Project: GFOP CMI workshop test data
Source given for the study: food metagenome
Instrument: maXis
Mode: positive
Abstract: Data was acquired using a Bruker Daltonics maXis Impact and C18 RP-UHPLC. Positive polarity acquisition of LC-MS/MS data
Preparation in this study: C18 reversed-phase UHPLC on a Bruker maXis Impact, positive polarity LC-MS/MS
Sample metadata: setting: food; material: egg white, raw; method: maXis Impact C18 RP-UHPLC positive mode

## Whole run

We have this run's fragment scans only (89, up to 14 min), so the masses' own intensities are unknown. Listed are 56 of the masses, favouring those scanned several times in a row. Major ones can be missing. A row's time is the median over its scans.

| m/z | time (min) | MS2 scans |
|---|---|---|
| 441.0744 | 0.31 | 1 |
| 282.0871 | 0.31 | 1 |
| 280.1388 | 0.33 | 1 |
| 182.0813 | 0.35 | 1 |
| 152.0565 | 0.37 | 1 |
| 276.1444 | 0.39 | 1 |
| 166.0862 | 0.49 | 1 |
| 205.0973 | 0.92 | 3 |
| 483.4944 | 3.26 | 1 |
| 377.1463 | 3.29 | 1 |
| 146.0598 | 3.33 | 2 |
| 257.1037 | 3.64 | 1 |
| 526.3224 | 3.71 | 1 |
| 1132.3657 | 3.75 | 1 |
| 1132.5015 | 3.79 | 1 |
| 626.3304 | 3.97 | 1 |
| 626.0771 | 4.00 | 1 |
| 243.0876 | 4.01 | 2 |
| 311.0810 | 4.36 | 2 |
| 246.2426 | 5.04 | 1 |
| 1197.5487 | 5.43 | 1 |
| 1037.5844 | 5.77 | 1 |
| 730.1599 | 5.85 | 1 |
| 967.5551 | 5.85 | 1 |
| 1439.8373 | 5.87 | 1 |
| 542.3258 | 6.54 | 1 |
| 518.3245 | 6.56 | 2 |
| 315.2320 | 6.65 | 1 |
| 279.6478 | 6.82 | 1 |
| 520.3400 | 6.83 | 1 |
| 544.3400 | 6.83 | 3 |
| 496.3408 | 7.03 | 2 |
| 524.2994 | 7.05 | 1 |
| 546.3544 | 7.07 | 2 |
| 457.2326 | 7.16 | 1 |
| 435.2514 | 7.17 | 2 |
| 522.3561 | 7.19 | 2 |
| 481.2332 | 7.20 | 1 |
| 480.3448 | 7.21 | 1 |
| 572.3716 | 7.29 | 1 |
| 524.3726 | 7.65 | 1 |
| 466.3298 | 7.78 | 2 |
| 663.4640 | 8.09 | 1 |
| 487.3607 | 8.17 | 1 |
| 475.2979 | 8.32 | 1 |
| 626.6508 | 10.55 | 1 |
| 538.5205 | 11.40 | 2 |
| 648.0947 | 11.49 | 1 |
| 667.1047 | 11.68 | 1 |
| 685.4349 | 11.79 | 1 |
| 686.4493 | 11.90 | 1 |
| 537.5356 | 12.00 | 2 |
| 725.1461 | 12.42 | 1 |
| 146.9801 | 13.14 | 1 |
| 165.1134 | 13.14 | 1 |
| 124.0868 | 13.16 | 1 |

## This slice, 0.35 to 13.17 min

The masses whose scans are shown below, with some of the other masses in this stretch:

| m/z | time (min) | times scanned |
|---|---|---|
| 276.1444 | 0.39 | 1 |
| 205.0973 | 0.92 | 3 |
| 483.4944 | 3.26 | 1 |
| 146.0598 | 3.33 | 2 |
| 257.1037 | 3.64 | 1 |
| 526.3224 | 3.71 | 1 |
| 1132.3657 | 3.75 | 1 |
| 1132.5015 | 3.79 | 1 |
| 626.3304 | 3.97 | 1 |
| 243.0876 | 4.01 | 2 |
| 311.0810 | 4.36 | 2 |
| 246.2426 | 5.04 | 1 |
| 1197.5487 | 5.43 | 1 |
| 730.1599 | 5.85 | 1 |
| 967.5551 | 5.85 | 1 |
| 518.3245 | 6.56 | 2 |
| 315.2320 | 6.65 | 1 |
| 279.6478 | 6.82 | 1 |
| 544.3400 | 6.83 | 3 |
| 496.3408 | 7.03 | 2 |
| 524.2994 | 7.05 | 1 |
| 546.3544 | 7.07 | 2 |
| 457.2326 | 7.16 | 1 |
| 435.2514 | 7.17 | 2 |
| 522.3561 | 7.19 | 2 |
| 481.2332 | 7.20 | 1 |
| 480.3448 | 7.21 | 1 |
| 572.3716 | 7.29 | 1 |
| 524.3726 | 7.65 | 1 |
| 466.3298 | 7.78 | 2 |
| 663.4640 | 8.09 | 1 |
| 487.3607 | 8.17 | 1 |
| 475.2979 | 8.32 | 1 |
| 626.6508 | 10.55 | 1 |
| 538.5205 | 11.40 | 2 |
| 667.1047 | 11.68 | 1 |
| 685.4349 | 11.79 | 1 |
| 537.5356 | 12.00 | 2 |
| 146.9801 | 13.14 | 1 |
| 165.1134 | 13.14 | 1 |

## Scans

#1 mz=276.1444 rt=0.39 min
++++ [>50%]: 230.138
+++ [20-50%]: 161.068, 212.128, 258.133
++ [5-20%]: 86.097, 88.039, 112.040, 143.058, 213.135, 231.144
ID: Composition C12H22NO6+; not identified further. (p = 1.00). Class: Carboxylic acids and derivatives.
Ranked candidates for C12H23NO7 [M+H-H2O]+: 0.18 CC(C)CC(NCC(=O)C(O)C(O)C(O)CO)C(=O)O; 0.16 CC(C)CC(NC(C=O)C(O)C(O)C(O)CO)C(=O)O; 0.66 not listed
Peak assignments: 258.133 = C12H20NO5+; 212.128 = C11H18NO3+; 112.040 = C5H6NO2+; 88.039 = C3H6NO2+; 86.097 = C5H12N+

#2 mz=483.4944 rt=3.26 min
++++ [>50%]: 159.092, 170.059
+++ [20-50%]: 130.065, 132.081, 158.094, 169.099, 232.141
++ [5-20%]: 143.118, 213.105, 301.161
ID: Small ions: 159.092 C10H11N2+, 143.118 C7H15N2O+, 130.065 C9H8N+. Possible markers: 159.092 (tryptophan immonium), 130.065 (indole methylene).

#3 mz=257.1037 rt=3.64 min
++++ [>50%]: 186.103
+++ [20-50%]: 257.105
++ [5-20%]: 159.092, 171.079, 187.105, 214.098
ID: Likely Lumiflavin, Cc1cc2nc3c(O)nc(=O)nc-3n(C)c2cc1C (C13H12N4O2, [M+H]+). (p = 0.80). Class: Pteridines and derivatives.
Ranked candidates for C13H12N4O2 [M+H]+: 0.80 Lumiflavin, Cc1cc2nc3c(O)nc(=O)nc-3n(C)c2cc1C; 0.20 not listed
Peak assignments: 257.105 = C13H13N4O2+ precursor; 214.098 = C12H12N3O+; 186.103 = C11H12N3+; 171.079 = C10H9N3+•; 159.092 = C10H11N2+

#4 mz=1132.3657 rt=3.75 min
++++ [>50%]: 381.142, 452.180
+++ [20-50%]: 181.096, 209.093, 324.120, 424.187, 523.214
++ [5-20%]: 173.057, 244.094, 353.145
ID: Unassigned.

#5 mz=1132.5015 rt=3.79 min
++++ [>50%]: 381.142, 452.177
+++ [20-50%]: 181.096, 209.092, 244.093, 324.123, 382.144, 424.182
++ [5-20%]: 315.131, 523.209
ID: Unknown.

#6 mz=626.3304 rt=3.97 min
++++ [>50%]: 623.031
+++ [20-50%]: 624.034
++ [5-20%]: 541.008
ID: Tentative composition C31H44N7O7+. Some main peaks are unassigned, so the spectrum may be mixed.

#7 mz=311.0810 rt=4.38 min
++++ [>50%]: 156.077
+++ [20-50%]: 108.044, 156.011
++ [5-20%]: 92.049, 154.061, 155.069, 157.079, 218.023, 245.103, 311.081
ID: Likely Sulfadimethoxine, COc1cc(NS(=O)(=O)c2ccc(N)cc2)nc(OC)n1 (C12H14N4O4S, [M+H]+). (p = 0.79). Class: Benzene and substituted derivatives.
Ranked candidates for C12H14N4O4S [M+H]+: 0.79 Sulfadimethoxine, COc1cc(NS(=O)(=O)c2ccc(N)cc2)nc(OC)n1; 0.09 sulphamoprine, COc1cc(OC)nc(NS(=O)(=O)c2ccc(N)cc2)n1; 0.05 Sulfadoxine, COc1ncnc(NS(=O)(=O)c2ccc(N)cc2)c1OC; 0.07 not listed
Peak assignments: 311.081 = C12H15N4O4S+ precursor; 245.103 = C12H13N4O2+; 218.023 = C6H8N3O4S+ from *S(=O)(=O)Nc1cc(OC)nc(OC)n1; 156.077 = C6H10N3O2+ from *Nc1cc(OC)nc(OC)n1; 156.011 = C6H6NO2S+ from *S(=O)(=O)c1ccc(N)cc1; 155.069 = C8H11O3+; 154.061 = C6H8N3O2+ from *Nc1cc(OC)nc(OC)n1; 108.044 = C6H6NO+; 92.049 = C6H6N+ from *c1ccc(N)cc1

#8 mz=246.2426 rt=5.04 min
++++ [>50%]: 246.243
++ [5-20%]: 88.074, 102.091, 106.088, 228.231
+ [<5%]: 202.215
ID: Composition C14H32NO2+; not identified further. A better scan would help confirm this. (p = 0.98).
Peak assignments: 246.243 = C14H32NO2+ precursor; 228.231 = C14H30NO+

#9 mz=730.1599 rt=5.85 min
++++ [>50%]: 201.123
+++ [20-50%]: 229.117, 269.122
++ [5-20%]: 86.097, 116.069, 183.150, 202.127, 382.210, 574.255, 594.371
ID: Small ions: 86.097 C5H12N+.

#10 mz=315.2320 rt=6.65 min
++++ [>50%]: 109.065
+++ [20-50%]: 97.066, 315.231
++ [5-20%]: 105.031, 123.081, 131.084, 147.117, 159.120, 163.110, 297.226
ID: Tentative composition C21H31O2+. This spectrum alone may not be enough to confirm it. (p = 0.80).
Peak assignments: 315.231 = C21H31O2+ precursor; 147.117 = C11H15+; 123.081 = C8H11O+; 109.065 = C7H9O+; 97.066 = C6H9O+

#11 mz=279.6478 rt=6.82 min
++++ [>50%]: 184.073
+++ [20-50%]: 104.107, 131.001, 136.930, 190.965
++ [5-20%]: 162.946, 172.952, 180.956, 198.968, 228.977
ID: No annotation.

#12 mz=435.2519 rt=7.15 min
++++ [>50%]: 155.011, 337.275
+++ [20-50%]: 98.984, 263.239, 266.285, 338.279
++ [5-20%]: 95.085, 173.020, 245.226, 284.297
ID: Tentative composition C21H40O7P+.

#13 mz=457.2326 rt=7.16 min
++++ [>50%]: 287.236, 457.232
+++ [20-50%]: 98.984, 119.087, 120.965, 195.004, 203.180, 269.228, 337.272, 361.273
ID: A weak lead: LPA 18:2, C21H39O7P, [M+Na]+. A better scan would help confirm this. (p = 0.50).
Peak assignments: 457.232 = C21H39NaO7P+ precursor; 337.272 = C19H38NaO3+; 287.236 = C20H31O+; 203.180 = C15H23+; 195.004 = C3H9NaO6P+

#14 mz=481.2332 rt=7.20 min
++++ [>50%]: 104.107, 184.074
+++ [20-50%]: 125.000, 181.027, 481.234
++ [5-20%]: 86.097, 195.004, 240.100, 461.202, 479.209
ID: Small ions: 104.107 C5H14NO+, 86.097 C5H12N+. Possible markers: 104.107 (choline).

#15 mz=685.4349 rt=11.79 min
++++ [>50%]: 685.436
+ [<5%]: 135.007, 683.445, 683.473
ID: Composition C42H63NaO4P+; not identified further. Another ion of the same compound would help confirm this.

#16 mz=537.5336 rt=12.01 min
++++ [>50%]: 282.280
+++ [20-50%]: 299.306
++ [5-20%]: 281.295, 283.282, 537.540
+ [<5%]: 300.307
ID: [M+H]+ of C34H68N2O2; a weak lead is N-[2-(hexadecanoylamino)ethyl]hexadecanamide, CCCCCCCCCCCCCCCC(=O)NCCNC(=O)CCCCCCCCCCCCCCC or something close to it. (p = 0.68). Class: Fatty Acyls.
Peak assignments: 537.540 = C34H69N2O2+ precursor; 299.306 = C18H39N2O+; 282.280 = C18H36NO+; 281.295 = C18H37N2+

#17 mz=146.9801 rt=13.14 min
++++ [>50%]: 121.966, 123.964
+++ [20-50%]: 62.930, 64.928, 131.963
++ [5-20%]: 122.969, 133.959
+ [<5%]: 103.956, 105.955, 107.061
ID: Likely inorganic or metal-containing ion. (p = 0.80)

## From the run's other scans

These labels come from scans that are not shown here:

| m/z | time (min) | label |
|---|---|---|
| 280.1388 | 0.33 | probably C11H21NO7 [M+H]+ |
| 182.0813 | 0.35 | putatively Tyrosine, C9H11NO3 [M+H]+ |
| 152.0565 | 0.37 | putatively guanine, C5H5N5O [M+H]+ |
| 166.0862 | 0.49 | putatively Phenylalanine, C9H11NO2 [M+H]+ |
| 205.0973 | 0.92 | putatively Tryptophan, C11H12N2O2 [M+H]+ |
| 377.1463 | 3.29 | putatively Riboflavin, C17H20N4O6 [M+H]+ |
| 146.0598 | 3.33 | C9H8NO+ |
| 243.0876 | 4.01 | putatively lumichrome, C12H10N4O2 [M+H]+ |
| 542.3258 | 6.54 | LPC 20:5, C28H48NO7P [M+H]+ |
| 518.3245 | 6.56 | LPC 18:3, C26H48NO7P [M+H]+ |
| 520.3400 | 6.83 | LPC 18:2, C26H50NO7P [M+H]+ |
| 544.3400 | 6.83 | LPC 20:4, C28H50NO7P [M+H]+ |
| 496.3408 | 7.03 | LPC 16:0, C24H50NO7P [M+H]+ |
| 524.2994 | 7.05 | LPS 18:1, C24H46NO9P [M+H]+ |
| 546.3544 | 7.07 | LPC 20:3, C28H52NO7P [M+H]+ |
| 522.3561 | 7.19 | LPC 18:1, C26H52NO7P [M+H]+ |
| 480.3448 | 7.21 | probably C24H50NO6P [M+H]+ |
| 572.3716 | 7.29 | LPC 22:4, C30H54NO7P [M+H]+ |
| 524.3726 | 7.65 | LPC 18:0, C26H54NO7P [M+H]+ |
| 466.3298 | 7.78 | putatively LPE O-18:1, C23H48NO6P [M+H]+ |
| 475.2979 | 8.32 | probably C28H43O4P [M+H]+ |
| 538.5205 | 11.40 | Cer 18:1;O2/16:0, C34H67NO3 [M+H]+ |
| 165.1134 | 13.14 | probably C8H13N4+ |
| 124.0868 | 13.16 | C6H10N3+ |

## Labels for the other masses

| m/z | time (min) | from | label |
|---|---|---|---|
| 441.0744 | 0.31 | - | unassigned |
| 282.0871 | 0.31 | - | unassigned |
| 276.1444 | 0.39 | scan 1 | C12H22NO6+ |
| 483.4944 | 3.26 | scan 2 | unassigned |
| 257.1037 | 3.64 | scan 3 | likely Lumiflavin, C13H12N4O2 [M+H]+ |
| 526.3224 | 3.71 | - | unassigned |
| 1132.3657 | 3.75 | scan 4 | unassigned |
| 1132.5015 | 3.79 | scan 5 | unassigned |
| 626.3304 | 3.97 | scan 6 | tentatively C31H44N7O7+ (the spectrum may be mixed) |
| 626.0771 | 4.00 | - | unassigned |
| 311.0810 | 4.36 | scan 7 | likely Sulfadimethoxine, C12H14N4O4S [M+H]+, often an added standard |
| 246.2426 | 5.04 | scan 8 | probably C14H32NO2+ |
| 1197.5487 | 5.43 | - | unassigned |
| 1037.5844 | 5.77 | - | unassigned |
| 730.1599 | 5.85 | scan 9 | unassigned |
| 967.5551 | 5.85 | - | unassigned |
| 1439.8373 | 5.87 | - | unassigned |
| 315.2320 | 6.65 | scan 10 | tentatively C21H31O2+ |
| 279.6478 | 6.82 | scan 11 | unassigned |
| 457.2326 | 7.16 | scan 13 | tentatively LPA 18:2, C21H39O7P [M+Na]+ |
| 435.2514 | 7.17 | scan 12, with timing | probably [M+H]+ of the molecule that gives 457.2326 (tentatively LPA 18:2) |
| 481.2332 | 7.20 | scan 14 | unassigned |
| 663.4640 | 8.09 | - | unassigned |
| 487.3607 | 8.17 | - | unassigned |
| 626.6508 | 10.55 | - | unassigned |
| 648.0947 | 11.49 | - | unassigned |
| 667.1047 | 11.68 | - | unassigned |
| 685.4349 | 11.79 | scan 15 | probably C42H63NaO4P+ |
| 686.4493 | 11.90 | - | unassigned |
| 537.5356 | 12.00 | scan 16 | tentatively N-[2-(hexadecanoylamino)ethyl]hexadecanamide or an isomer, C34H68N2O2 [M+H]+, usually a lab contaminant |
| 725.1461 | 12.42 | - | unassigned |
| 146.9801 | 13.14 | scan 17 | probably an inorganic or metal-containing ion |

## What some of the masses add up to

- At 7.16 min, 2 masses probably come from one molecule, tentatively LPA 18:2 (C21H39O7P): 457.2326 [M+Na]+ and 435.2514 [M+H]+.